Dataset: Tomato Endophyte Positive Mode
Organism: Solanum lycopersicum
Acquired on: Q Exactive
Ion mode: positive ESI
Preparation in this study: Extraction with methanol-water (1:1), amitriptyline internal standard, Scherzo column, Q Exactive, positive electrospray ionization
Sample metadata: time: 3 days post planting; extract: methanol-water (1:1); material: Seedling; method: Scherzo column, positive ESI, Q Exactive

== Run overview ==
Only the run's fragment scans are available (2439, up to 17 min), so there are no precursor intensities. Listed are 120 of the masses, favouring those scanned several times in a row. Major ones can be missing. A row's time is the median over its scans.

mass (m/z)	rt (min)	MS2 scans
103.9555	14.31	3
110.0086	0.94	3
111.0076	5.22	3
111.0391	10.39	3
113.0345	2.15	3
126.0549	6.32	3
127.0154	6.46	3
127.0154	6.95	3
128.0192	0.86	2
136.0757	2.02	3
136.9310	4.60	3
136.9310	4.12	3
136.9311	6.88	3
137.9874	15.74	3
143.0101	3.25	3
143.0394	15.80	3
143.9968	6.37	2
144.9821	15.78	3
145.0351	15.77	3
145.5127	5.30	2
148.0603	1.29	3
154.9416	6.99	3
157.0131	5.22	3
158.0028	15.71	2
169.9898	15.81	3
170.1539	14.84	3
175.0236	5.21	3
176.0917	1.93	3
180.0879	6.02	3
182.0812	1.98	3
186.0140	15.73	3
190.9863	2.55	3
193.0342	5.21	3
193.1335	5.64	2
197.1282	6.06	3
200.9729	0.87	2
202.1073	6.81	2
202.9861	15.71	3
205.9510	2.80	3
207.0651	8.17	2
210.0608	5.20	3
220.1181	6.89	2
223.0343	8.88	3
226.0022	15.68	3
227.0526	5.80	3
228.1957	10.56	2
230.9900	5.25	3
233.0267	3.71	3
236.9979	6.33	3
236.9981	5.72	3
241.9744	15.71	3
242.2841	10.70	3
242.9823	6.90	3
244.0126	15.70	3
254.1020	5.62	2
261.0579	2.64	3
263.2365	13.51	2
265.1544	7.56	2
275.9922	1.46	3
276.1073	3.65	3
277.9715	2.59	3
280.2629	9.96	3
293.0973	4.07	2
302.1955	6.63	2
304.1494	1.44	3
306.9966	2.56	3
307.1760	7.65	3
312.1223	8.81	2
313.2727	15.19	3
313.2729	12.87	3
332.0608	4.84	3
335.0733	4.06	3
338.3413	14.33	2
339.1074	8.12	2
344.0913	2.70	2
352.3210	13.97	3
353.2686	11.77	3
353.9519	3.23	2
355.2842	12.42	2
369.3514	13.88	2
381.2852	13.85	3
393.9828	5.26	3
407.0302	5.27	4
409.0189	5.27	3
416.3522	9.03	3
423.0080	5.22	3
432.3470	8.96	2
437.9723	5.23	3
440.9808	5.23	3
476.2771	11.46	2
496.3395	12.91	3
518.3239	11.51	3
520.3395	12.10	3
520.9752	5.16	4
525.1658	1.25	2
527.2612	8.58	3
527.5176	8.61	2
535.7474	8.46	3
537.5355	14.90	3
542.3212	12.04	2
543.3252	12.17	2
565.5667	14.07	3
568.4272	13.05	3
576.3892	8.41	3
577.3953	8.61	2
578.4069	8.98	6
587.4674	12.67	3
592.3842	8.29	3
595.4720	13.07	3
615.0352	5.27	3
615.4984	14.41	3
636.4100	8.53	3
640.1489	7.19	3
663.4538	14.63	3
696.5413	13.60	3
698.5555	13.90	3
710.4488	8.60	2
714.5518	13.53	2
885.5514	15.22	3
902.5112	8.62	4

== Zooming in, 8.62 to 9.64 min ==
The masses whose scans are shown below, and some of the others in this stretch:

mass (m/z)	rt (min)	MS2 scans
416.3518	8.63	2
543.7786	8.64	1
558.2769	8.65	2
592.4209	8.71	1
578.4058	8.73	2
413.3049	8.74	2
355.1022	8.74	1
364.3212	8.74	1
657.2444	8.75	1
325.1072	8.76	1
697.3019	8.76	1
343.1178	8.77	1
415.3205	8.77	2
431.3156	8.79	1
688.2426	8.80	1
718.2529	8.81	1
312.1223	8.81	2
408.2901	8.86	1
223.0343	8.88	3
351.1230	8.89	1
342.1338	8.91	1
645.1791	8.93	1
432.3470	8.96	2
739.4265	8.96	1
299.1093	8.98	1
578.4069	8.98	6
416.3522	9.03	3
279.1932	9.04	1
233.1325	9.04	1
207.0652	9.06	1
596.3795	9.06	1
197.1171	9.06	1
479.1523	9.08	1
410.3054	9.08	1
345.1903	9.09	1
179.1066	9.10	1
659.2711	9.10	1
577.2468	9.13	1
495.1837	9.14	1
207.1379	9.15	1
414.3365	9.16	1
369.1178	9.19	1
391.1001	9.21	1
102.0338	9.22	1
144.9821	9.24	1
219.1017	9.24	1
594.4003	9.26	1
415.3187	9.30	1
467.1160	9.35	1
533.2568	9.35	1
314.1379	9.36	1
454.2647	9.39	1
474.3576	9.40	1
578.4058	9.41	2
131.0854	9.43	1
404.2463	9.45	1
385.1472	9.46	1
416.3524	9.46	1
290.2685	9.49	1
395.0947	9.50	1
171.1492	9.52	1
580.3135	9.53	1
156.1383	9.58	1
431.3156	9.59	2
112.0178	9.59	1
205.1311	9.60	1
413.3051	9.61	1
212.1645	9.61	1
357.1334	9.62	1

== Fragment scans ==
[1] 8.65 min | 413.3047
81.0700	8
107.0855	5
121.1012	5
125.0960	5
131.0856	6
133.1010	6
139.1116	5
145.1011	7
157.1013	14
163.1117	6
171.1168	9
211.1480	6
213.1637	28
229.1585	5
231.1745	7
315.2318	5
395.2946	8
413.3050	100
Ion formula C27H41O3+; adduct and structure open.
Annotated peaks: 81.0700 C6H9+ | 107.0855 C8H11+ | 121.1012 C9H13+ | 125.0960 C8H13O+ | 131.0856 C10H11+ | 133.1010 C10H13+ | 139.1116 C9H15O+ | 145.1011 C11H13+ | 157.1013 C12H13+ | 163.1117 C11H15O+ | 171.1168 C13H15+ | 211.1480 C16H19+ | 213.1637 C16H21+ | 229.1585 C16H21O+ | 231.1745 C16H23O+ | 315.2318 C21H31O2+ (C6H10O lost) | 395.2946 C27H39O2+ (H2O lost) | 413.3050 C27H41O3+ (precursor)

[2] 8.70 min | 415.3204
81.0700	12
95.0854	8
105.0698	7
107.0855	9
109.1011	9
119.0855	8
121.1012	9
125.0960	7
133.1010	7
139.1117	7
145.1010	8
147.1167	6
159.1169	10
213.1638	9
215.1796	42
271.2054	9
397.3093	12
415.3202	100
Ion formula C27H43O3+; adduct and structure open.
Candidates for C27H42O3 [M+H]+, with the chance of each: CC1COC23OC4CC5C6CCC7CC(O)CCC7(C)C6CCC5(C)C4C2(C)C3C1 11% | C=C1C2C(CC3C4CCC5CC(O)CCC5(C)C4CCC32C)OC12CCC(C)CO2 8% | Pseudodiosgenin, CC1=C(CCC(C)CO)OC2CC3C4CC=C5CC(O)CCC5(C)C4CCC3(C)C12 4% | not listed 77%
Annotated peaks: 81.0700 C6H9+ | 95.0854 C7H11+ | 105.0698 C8H9+ | 107.0855 C8H11+ | 109.1011 C8H13+ | 119.0855 C9H11+ | 121.1012 C9H13+ | 125.0960 C8H13O+ | 133.1010 C10H13+ | 139.1117 C9H15O+ | 145.1010 C11H13+ | 147.1167 C11H15+ | 159.1169 C12H15+ | 213.1638 C16H21+ | 215.1796 C16H23+ | 271.2054 C19H27O+ | 397.3093 C27H41O2+ (H2O lost) | 415.3202 C27H43O3+ (precursor)

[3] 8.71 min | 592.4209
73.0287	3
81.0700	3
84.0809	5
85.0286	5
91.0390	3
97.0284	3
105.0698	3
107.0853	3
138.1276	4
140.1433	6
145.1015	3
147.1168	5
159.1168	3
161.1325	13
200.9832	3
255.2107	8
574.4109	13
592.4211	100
Ion C34H58NO7+, likely [M+H]+ of C34H57NO7; structure open. Likely class: Steroids and steroid derivatives.
Candidates for C34H57NO7 [M+H]+, with the chance of each: CC1CCC2(OC3CC4C5CCC6CC(OC7OC(CO)C(O)C(O)C7O)CCC6(C)C5CCC4(C)C3C2C)N(C)C1 (in silico) 17% | not listed 83%
Annotated peaks: 73.0287 C3H5O2+ | 81.0700 C6H9+ | 84.0809 C5H10N+ | 85.0286 C4H5O2+ | 91.0390 C3H7O3+ | 97.0284 C5H5O2+ | 105.0698 C8H9+ | 107.0853 C8H11+ | 138.1276 C9H16N+ | 140.1433 C9H18N+ | 145.1015 C11H13+ | 147.1168 C11H15+ | 159.1168 C12H15+ | 161.1325 C12H17+ | 255.2107 C19H27+ | 574.4109 C34H56NO6+ (H2O lost) | 592.4211 C34H58NO7+ (precursor)

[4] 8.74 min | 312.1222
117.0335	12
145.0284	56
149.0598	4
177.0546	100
Ion formula C18H18NO4+; adduct and structure open.
Annotated peaks: 117.0335 C8H5O+ | 145.0284 C9H5O2+ | 149.0598 C9H9O2+ | 177.0546 C10H9O3+

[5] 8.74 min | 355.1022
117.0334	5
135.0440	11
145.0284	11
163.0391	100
Chlorogenic Acid, C16H18O9, [M+H]+, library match (level 2). SMILES O=C(C=Cc1ccc(O)c(O)c1)OC1CC(O)(C(=O)O)CC(O)C1O Ambiguous: Cryptochlorogenic acid (O=C(C=Cc1ccc(O)c(O)c1)OC1C(O)CC(O)(C(=O)O)CC1O) fits too.
Annotated peaks: 117.0334 C8H5O+ | 135.0440 C8H7O2+ | 145.0284 C9H5O2+ | 163.0391 C9H7O3+

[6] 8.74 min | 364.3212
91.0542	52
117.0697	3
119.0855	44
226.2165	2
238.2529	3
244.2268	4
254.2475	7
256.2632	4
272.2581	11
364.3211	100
Ion formula C23H42NO2+; adduct and structure open. Likely class: Benzene and substituted derivatives.
Annotated peaks: 91.0542 C7H7+ | 117.0697 C9H9+ | 119.0855 C9H11+ | 226.2165 C14H28NO+ | 238.2529 C16H32N+ | 244.2268 C14H30NO2+ | 254.2475 C16H32NO+ | 256.2632 C16H34NO+ | 272.2581 C16H34NO2+ (C7H8 lost) | 364.3211 C23H42NO2+ (precursor)

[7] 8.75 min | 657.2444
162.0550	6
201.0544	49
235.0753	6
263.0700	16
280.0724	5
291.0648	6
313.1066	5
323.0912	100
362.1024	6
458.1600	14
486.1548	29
Ion C36H37N2O10+, likely [M+H]+ of C36H36N2O10; structure open.
Candidates for C36H36N2O10 [M+H]+, with the chance of each: COc1cc(C2c3cc(O)c(OC)cc3C=C(C(=O)NCC(O)c3ccc(O)cc3)C2C(=O)NCC(O)c2ccc(O)cc2)ccc1O (in silico) 9% | COc1cc(C2Oc3c(OC)cc(C=CC(=O)NCC(O)c4ccc(O)cc4)cc3C2C(=O)NCC(O)c2ccc(O)cc2)ccc1O (in silico) 4% | not listed 87%
Annotated peaks: 162.0550 C9H8NO2+ | 201.0544 C12H9O3+ | 235.0753 C16H11O2+ | 263.0700 C17H11O3+ | 291.0648 C18H11O4+ | 313.1066 C18H17O5+ | 323.0912 C19H15O5+ | 362.1024 C21H16NO5+ | 458.1600 C27H24NO6+ | 486.1548 C28H24NO7+

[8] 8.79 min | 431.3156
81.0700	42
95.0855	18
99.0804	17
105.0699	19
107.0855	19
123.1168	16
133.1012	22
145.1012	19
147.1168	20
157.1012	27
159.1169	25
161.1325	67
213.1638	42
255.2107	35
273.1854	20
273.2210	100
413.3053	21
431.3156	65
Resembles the [M+H]+ spectrum of Tigogenin (CC1CCC2(OC1)OC1CC3C4CCC5CC(O)CCC5(C)C4CCC3(C)C1C2C, m/z 417.3363); the precursor differs by +O -H2. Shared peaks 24, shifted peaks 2. Formula C27H42O4, [M+H]+. Treat the relationship as a lead only.
Annotated peaks: 81.0700 C6H9+ | 95.0855 C7H11+ | 105.0699 C8H9+ | 107.0855 C8H11+ | 123.1168 C9H15+ | 133.1012 C10H13+ | 145.1012 C11H13+ | 147.1168 C11H15+ | 159.1169 C12H15+ | 161.1325 C12H17+ | 213.1638 C16H21+ | 255.2107 C19H27+ | 273.2210 C19H29O+ | 431.3156 C27H43O4+ (precursor)

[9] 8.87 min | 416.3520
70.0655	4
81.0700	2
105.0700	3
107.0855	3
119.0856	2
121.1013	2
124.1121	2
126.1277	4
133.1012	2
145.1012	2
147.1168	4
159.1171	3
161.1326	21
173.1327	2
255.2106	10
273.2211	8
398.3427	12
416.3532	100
Putatively Tomatidine (C27H45NO2, [M+H]+): CC1CCC2(NC1)OC1CC3C4CCC5CC(O)CCC5(C)C4CCC3(C)C1C2C No standard was run, so an isomer is possible.
Annotated peaks: 70.0655 C4H8N+ | 81.0700 C6H9+ | 105.0700 C8H9+ | 107.0855 C8H11+ | 119.0856 C9H11+ | 121.1013 C9H13+ | 124.1121 C8H14N+ | 126.1277 C8H16N+ | 133.1012 C10H13+ | 145.1012 C11H13+ | 147.1168 C11H15+ | 159.1171 C12H15+ | 161.1326 C12H17+ | 173.1327 C13H17+ | 255.2106 C19H27+ | 273.2211 C19H29O+ | 398.3427 C27H44NO+ (H2O lost) | 416.3532 C27H46NO2+ (precursor)

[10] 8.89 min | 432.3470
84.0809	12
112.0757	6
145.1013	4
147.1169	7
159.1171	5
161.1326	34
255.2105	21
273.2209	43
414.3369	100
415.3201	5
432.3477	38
Ion C27H46NO3+, likely [M+H]+ of C27H45NO3; structure open. Likely class: Steroids and steroid derivatives.
Candidates for C27H45NO3 [M+H]+, with the chance of each: CC1CNC2(OC3CC4C5CCC6CC(O)CCC6(C)C5CCC4(C)C3C2C)C(O)C1 10% | not listed 90%
Annotated peaks: 84.0809 C5H10N+ | 112.0757 C6H10NO+ | 145.1013 C11H13+ | 147.1169 C11H15+ | 159.1171 C12H15+ | 161.1326 C12H17+ | 255.2105 C19H27+ | 273.2209 C19H29O+ | 414.3369 C27H44NO2+ (H2O lost) | 415.3201 C27H43O3+ (NH3 lost) | 432.3477 C27H46NO3+ (precursor)

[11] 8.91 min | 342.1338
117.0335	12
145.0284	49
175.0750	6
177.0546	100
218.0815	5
Ion formula C19H20NO5+; adduct and structure open.
Annotated peaks: 117.0335 C8H5O+ | 145.0284 C9H5O2+ | 175.0750 C11H11O2+ | 177.0546 C10H9O3+ | 218.0815 C12H12NO3+

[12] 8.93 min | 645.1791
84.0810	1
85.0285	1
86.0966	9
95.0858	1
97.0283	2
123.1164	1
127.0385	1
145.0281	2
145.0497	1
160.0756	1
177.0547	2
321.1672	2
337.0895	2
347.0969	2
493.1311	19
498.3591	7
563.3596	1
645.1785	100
Small ions: 145.0497 C6H9O4+, 123.1164 C9H15+, 97.0283 C5H5O2+, 95.0858 C7H11+, 86.0966 C5H12N+, 85.0285 C4H5O2+, 84.0810 C5H10N+. Often a marker: 86.0966 (leucine or isoleucine immonium); isomers are possible. Formula: undetermined. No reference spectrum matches.

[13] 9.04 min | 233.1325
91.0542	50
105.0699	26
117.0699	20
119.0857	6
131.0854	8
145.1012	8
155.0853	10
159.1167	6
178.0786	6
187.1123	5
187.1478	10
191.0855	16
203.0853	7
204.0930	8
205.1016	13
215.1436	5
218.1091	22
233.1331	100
Ion formula C18H17+; adduct and structure open.
Annotated peaks: 91.0542 C7H7+ | 105.0699 C8H9+ | 117.0699 C9H9+ | 119.0857 C9H11+ | 131.0854 C10H11+ | 145.1012 C11H13+ (C7H4 lost) | 155.0853 C12H11+ (C6H6 lost) | 178.0786 C14H10+• | 191.0855 C15H11+ (C3H6 lost) | 203.0853 C16H11+ (C2H6 lost) | 204.0930 C16H12+• | 205.1016 C16H13+ (C2H4 lost) | 218.1091 C17H14+• | 233.1331 C18H17+ (precursor)

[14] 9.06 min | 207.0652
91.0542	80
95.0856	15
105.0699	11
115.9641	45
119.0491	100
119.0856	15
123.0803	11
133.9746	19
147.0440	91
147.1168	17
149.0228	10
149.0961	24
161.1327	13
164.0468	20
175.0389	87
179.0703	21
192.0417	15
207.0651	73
Ion formula C11H11O4+; adduct and structure open.
Annotated peaks: 91.0542 C7H7+ | 105.0699 C8H9+ | 119.0491 C8H7O+ (C3H4O3 lost) | 119.0856 C9H11+ (C2O4 lost) | 123.0803 C8H11O+ (C3O3 lost) | 147.0440 C9H7O2+ (C2H4O2 lost) | 149.0228 C8H5O3+ (C3H6O lost) | 164.0468 C9H8O3+• | 175.0389 C10H7O3+ (CH4O lost) | 179.0703 C10H11O3+ (CO lost) | 192.0417 C10H8O4+• | 207.0651 C11H11O4+ (precursor)

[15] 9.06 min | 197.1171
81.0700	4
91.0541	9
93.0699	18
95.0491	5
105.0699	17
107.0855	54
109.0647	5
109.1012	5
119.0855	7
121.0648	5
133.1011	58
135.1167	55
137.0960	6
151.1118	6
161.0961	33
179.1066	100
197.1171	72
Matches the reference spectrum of Loliolide. Formula C11H16O3, ion [M+H]+, structure CC1(C)CC(O)CC2(C)OC(=O)C=C12.
Annotated peaks: 81.0700 C6H9+ | 91.0541 C7H7+ | 93.0699 C7H9+ | 95.0491 C6H7O+ | 105.0699 C8H9+ (C3H8O3 lost) | 107.0855 C8H11+ (C3H6O3 lost) | 109.0647 C7H9O+ (C4H8O2 lost) | 109.1012 C8H13+ (C3H4O3 lost) | 119.0855 C9H11+ (C2H6O3 lost) | 121.0648 C8H9O+ (C3H8O2 lost) | 133.1011 C10H13+ (CH2O2 + H2O lost) | 135.1167 C10H15+ (CH2O3 lost) | 137.0960 C9H13O+ (C2H4O2 lost) | 151.1118 C10H15O+ (CH2O2 lost) | 161.0961 C11H13O+ (2 H2O lost) | 179.1066 C11H15O2+ (H2O lost) | 197.1171 C11H17O3+ (precursor)

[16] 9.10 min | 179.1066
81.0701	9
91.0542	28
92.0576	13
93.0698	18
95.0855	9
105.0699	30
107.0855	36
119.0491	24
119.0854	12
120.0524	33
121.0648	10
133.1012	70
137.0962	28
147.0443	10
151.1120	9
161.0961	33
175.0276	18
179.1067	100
Comes out with scan 15, and the two masses fit one molecule, C11H16O3, as [M+H]+ there and [M+H-H2O]+ here. So this ion is probably C11H15O2+.
Annotated peaks: 81.0701 C6H9+ (C5H6O2 lost) | 91.0542 C7H7+ (C4H8O2 lost) | 93.0698 C7H9+ (C4H6O2 lost) | 95.0855 C7H11+ (C4H4O2 lost) | 105.0699 C8H9+ (C3H6O2 lost) | 107.0855 C8H11+ (C3H4O2 lost) | 119.0491 C8H7O+ (C3H8O lost) | 119.0854 C9H11+ (C2H4O2 lost) | 121.0648 C8H9O+ (C3H6O lost) | 133.1012 C10H13+ (CH2O2 lost) | 137.0962 C9H13O+ (C2H2O lost) | 151.1120 C10H15O+ (CO lost) | 161.0961 C11H13O+ (H2O lost) | 179.1067 C11H15O2+ (precursor)

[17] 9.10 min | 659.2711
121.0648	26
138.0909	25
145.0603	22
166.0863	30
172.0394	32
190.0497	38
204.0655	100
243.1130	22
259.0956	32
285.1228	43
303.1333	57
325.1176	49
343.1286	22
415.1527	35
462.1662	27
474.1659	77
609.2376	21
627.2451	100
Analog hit: Ep-PxB-6 | C=CC1=C(C)C(=Cc2[nH]c(C3c4[nH]c(Cc5[nH]c(C=O)c(C)c5CCO)c(C)c4C(=O)C3C(=O)OC)c(CCC(=O)O)c2C)NC1=O | [M+H]+ | delta +15.9949 | +O. (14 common, 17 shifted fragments) That gives C35H38N4O9 ([M+H]+). The scaffold is a hypothesis.
Annotated peaks: 138.0909 C8H12NO+ | 166.0863 C9H12NO2+ | 172.0394 C10H6NO2+ | 190.0497 C10H8NO3+ | 204.0655 C11H10NO3+ | 243.1130 C14H15N2O2+ | 285.1228 C16H17N2O3+ | 303.1333 C16H19N2O4+ | 325.1176 C18H17N2O4+ | 343.1286 C18H19N2O5+ | 462.1662 C25H24N3O6+ | 474.1659 C26H24N3O6+ | 627.2451 C34H35N4O8+ (CH4O lost)

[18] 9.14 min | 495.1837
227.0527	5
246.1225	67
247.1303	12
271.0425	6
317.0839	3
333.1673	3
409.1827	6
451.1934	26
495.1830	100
Ion C22H32NaO11+, likely [M+Na]+ of C22H32O11; structure open.
Annotated peaks: 227.0527 C8H12NaO6+ | 246.1225 C13H19NaO3+• | 247.1303 C13H20NaO3+ | 271.0425 C9H12NaO8+ | 317.0839 C11H18NaO9+ | 333.1673 C17H26NaO5+ | 409.1827 C19H30NaO8+ (C3H2O3 lost) | 451.1934 C21H32NaO9+ (CO2 lost) | 495.1830 C22H32NaO11+ (precursor)

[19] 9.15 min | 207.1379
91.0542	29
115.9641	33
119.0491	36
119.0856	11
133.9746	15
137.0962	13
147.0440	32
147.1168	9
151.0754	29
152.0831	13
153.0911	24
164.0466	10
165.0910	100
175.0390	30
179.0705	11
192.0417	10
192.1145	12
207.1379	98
Ion formula C13H19O2+; adduct and structure open.
Annotated peaks: 91.0542 C7H7+ | 119.0491 C8H7O+ (C5H12O lost) | 119.0856 C9H11+ (C4H8O2 lost) | 137.0962 C9H13O+ (C4H6O lost) | 147.1168 C11H15+ (C2H4O2 lost) | 151.0754 C9H11O2+ (C4H8 lost) | 152.0831 C9H12O2+• | 153.0911 C9H13O2+ (C4H6 lost) | 165.0910 C10H13O2+ (C3H6 lost) | 192.1145 C12H16O2+• | 207.1379 C13H19O2+ (precursor)

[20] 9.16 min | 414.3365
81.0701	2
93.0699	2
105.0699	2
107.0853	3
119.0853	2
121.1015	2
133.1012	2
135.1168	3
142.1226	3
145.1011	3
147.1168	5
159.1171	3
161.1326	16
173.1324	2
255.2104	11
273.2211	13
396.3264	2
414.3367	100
Ion formula C27H44NO2+; adduct and structure open. Likely class: Steroids and steroid derivatives.
Annotated peaks: 81.0701 C6H9+ | 93.0699 C7H9+ | 105.0699 C8H9+ | 107.0853 C8H11+ | 119.0853 C9H11+ | 121.1015 C9H13+ | 133.1012 C10H13+ | 135.1168 C10H15+ | 142.1226 C8H16NO+ | 145.1011 C11H13+ | 147.1168 C11H15+ | 159.1171 C12H15+ | 161.1326 C12H17+ | 173.1324 C13H17+ | 255.2104 C19H27+ | 273.2211 C19H29O+ | 396.3264 C27H42NO+ (H2O lost) | 414.3367 C27H44NO2+ (precursor)

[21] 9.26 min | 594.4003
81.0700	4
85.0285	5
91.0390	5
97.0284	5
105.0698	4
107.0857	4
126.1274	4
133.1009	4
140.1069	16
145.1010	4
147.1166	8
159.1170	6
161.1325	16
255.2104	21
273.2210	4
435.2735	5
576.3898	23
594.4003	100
Tentative composition C33H56NO8+.
Annotated peaks: 81.0700 C6H9+ | 85.0285 C4H5O2+ | 91.0390 C3H7O3+ | 97.0284 C5H5O2+ | 105.0698 C8H9+ | 107.0857 C8H11+ | 126.1274 C8H16N+ | 133.1009 C10H13+ | 140.1069 C8H14NO+ | 145.1010 C11H13+ | 147.1166 C11H15+ | 159.1170 C12H15+ | 161.1325 C12H17+ | 255.2104 C19H27+ | 273.2210 C19H29O+ | 435.2735 C25H39O6+ | 576.3898 C33H54NO7+ (H2O lost) | 594.4003 C33H56NO8+ (precursor)

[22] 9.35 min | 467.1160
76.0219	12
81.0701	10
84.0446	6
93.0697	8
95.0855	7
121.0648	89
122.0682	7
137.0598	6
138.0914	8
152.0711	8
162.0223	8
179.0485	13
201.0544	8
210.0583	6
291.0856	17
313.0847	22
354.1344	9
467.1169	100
Losses from the precursor: C6H8O6 to 291.0856. Small ions: 152.0711 C8H10NO2+, 138.0914 C8H12NO+, 121.0648 C8H9O+, 95.0855 C7H11+, 93.0697 C7H9+, 84.0446 C4H6NO+, 81.0701 C6H9+. Formula: undetermined. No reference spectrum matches.

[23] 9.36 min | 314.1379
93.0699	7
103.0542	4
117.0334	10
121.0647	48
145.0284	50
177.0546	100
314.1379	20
C18H19NO4, seen as [M+H]+. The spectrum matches feruloyltyramine, COc1cc(C=CC(=O)NCCc2ccc(O)cc2)ccc1O (MSI level 2).
Annotated peaks: 93.0699 C7H9+ | 103.0542 C8H7+ | 117.0334 C8H5O+ | 121.0647 C8H9O+ (*CCc1ccc(O)cc1) | 145.0284 C9H5O2+ | 177.0546 C10H9O3+ feruloyl acylium | 314.1379 C18H20NO4+ (precursor)

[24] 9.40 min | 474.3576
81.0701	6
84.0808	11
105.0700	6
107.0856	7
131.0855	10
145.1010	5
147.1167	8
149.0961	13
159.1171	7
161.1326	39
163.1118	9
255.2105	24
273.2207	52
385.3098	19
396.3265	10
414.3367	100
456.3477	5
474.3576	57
Ion formula C29H48NO4+; adduct and structure open.
Annotated peaks: 81.0701 C6H9+ | 84.0808 C5H10N+ | 105.0700 C8H9+ | 107.0856 C8H11+ | 131.0855 C10H11+ | 145.1010 C11H13+ | 147.1167 C11H15+ | 149.0961 C10H13O+ | 159.1171 C12H15+ | 161.1326 C12H17+ | 163.1118 C11H15O+ | 255.2105 C19H27+ | 273.2207 C19H29O+ | 385.3098 C26H41O2+ (C3H7NO2 lost) | 396.3265 C27H42NO+ (C2H6O3 lost) | 414.3367 C27H44NO2+ (C2H4O2 lost) | 456.3477 C29H46NO3+ (H2O lost) | 474.3576 C29H48NO4+ (precursor)

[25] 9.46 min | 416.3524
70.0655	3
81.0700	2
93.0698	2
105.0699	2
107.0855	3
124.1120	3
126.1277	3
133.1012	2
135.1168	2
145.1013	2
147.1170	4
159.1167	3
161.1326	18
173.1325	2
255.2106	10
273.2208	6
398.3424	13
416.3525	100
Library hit: Tomatidine; C27H45NO2; [M+H]+; CC1CCC2(NC1)OC1CC3C4CCC5CC(O)CCC5(C)C4CCC3(C)C1C2C.
Annotated peaks: 70.0655 C4H8N+ | 81.0700 C6H9+ | 93.0698 C7H9+ | 105.0699 C8H9+ | 107.0855 C8H11+ | 124.1120 C8H14N+ | 126.1277 C8H16N+ | 133.1012 C10H13+ | 135.1168 C10H15+ | 145.1013 C11H13+ | 147.1170 C11H15+ | 159.1167 C12H15+ | 161.1326 C12H17+ | 173.1325 C13H17+ | 255.2106 C19H27+ | 273.2208 C19H29O+ | 398.3424 C27H44NO+ (H2O lost) | 416.3525 C27H46NO2+ (precursor)

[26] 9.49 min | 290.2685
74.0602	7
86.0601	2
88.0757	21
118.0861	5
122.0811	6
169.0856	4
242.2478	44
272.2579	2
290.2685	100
Tentative composition C16H36NO3+.
Annotated peaks: 74.0602 C3H8NO+ | 86.0601 C4H8NO+ | 88.0757 C4H10NO+ | 118.0861 C5H12NO2+ | 122.0811 C4H12NO3+ | 242.2478 C15H32NO+ (CH4O2 lost) | 272.2579 C16H34NO2+ (H2O lost) | 290.2685 C16H36NO3+ (precursor)

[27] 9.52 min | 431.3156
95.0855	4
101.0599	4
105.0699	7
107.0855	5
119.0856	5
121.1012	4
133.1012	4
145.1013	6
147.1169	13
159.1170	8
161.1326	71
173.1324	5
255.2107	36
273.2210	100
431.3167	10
Ion C27H43O4+, likely [M+H]+ of C27H42O4; structure open.
Annotated peaks: 95.0855 C7H11+ | 101.0599 C5H9O2+ | 105.0699 C8H9+ | 107.0855 C8H11+ | 119.0856 C9H11+ | 121.1012 C9H13+ | 133.1012 C10H13+ | 145.1013 C11H13+ | 147.1169 C11H15+ | 159.1170 C12H15+ | 161.1326 C12H17+ | 173.1324 C13H17+ | 255.2107 C19H27+ | 273.2210 C19H29O+ | 431.3167 C27H43O4+ (precursor)

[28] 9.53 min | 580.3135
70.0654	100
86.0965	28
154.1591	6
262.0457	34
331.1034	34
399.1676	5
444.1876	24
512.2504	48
Losses from the precursor: C5H8 to 512.2504. Small ions: 154.1591 C10H20N+, 86.0965 C5H12N+, 70.0654 C4H8N+. Often a marker: 86.0965 (leucine or isoleucine immonium), 70.0654 (proline immonium); isomers are possible. Formula: undetermined. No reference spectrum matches.

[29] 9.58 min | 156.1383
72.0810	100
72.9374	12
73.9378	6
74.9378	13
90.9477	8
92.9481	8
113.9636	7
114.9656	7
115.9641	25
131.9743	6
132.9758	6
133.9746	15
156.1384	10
Ion C9H18NO+, likely [M+H]+ of C9H17NO; structure open.
Annotated peaks: 72.0810 C4H10N+ (C5H8O lost) | 156.1384 C9H18NO+ (precursor)

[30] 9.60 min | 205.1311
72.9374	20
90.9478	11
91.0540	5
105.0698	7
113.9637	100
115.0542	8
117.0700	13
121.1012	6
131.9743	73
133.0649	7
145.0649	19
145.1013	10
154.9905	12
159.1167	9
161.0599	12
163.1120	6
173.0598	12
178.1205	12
Tentative composition C10H18N2NaO+. Much of the strong signal is not assigned to this ion.

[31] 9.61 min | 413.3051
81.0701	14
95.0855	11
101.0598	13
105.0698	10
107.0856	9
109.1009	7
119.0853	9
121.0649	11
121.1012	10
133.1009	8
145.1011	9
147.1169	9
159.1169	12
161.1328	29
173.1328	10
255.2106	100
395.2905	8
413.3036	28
Level 3: related to the [M+H-H2O]+ ion of Tigogenin, CC1CCC2(OC1)OC1CC3C4CCC5CC(O)CCC5(C)C4CCC3(C)C1C2C, with +O -H2 (+13.9793 Da). 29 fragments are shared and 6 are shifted. Ion formula C27H41O3+. Likely change: CH2 oxidized to a carbonyl. The link is tentative.
Annotated peaks: 81.0701 C6H9+ | 95.0855 C7H11+ | 105.0698 C8H9+ | 107.0856 C8H11+ | 109.1009 C8H13+ | 119.0853 C9H11+ | 121.0649 C8H9O+ | 121.1012 C9H13+ | 133.1009 C10H13+ | 145.1011 C11H13+ | 147.1169 C11H15+ | 159.1169 C12H15+ | 161.1328 C12H17+ | 173.1328 C13H17+ | 255.2106 C19H27+ | 413.3036 C27H41O3+ (precursor)

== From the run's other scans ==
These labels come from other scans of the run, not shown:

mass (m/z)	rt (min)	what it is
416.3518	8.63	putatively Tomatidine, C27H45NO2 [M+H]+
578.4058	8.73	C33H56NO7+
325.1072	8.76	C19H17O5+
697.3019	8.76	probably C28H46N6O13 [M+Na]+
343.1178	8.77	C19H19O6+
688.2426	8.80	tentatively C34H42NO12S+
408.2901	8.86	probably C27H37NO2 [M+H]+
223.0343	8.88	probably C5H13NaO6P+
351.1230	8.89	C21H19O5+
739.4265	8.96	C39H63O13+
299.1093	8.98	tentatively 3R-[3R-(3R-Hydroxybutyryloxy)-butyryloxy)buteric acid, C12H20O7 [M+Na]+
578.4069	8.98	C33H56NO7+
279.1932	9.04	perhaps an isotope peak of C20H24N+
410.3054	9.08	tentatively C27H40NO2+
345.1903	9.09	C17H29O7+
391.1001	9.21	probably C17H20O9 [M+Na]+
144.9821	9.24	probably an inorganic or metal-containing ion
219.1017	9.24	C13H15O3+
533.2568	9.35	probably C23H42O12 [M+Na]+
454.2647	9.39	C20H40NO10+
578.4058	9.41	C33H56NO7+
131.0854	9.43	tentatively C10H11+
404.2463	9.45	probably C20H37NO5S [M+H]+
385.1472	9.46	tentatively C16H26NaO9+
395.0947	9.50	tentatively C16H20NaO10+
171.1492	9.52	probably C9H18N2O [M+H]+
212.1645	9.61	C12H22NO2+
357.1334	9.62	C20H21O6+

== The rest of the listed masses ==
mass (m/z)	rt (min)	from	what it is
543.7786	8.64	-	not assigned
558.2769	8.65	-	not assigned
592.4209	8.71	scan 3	probably C34H57NO7 [M+H]+
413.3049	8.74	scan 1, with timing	probably [M+H-H2O]+ of the molecule that gives 431.3156 (C27H42O4)
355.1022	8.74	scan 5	putatively Chlorogenic Acid or an isomer, C16H18O9 [M+H]+
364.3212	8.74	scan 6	C23H42NO2+
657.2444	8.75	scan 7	probably C36H36N2O10 [M+H]+
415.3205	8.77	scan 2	C27H43O3+
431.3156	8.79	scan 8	probably C27H42O4 [M+H]+
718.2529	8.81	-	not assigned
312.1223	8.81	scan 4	C18H18NO4+
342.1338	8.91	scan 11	C19H20NO5+
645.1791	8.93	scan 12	not assigned
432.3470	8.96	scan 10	probably C27H45NO3 [M+H]+
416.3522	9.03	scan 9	putatively Tomatidine, C27H45NO2 [M+H]+
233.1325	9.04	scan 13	C18H17+
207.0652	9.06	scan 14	C11H11O4+
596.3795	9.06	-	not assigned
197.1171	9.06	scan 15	putatively Loliolide, C11H16O3 [M+H]+
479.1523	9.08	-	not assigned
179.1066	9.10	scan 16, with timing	probably [M+H-H2O]+ of the molecule that gives 197.1171 (putatively Loliolide)
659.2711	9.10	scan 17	probably C35H38N4O9 [M+H]+
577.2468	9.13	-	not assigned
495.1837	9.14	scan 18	probably C22H32O11 [M+Na]+
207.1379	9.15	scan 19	C13H19O2+
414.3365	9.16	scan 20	C27H44NO2+
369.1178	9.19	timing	probably [M+H]+ of the molecule that gives 391.1001 (C17H20O9)
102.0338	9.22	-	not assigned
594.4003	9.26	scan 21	tentatively C33H56NO8+
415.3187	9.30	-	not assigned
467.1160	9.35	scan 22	not assigned
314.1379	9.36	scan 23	putatively feruloyltyramine, C18H19NO4 [M+H]+
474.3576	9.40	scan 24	C29H48NO4+
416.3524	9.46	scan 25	putatively Tomatidine, C27H45NO2 [M+H]+
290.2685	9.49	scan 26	tentatively C16H36NO3+
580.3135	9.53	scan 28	not assigned
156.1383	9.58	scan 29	probably C9H17NO [M+H]+
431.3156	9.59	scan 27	probably C27H42O4 [M+H]+
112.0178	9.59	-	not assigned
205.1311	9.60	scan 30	tentatively C10H18N2NaO+ (the spectrum may be mixed)
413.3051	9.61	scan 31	C27H41O3+

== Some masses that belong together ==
- At 8.79 min, 2 masses probably come from one molecule, C27H42O4: 431.3156 [M+H]+ and 413.3049 [M+H-H2O]+.
- At 9.06 min, 2 masses probably come from one molecule, putatively Loliolide (C11H16O3): 197.1171 [M+H]+ and 179.1066 [M+H-H2O]+.
- At 9.21 min, 2 masses probably come from one molecule, C17H20O9: 391.1001 [M+Na]+ and 369.1178 [M+H]+.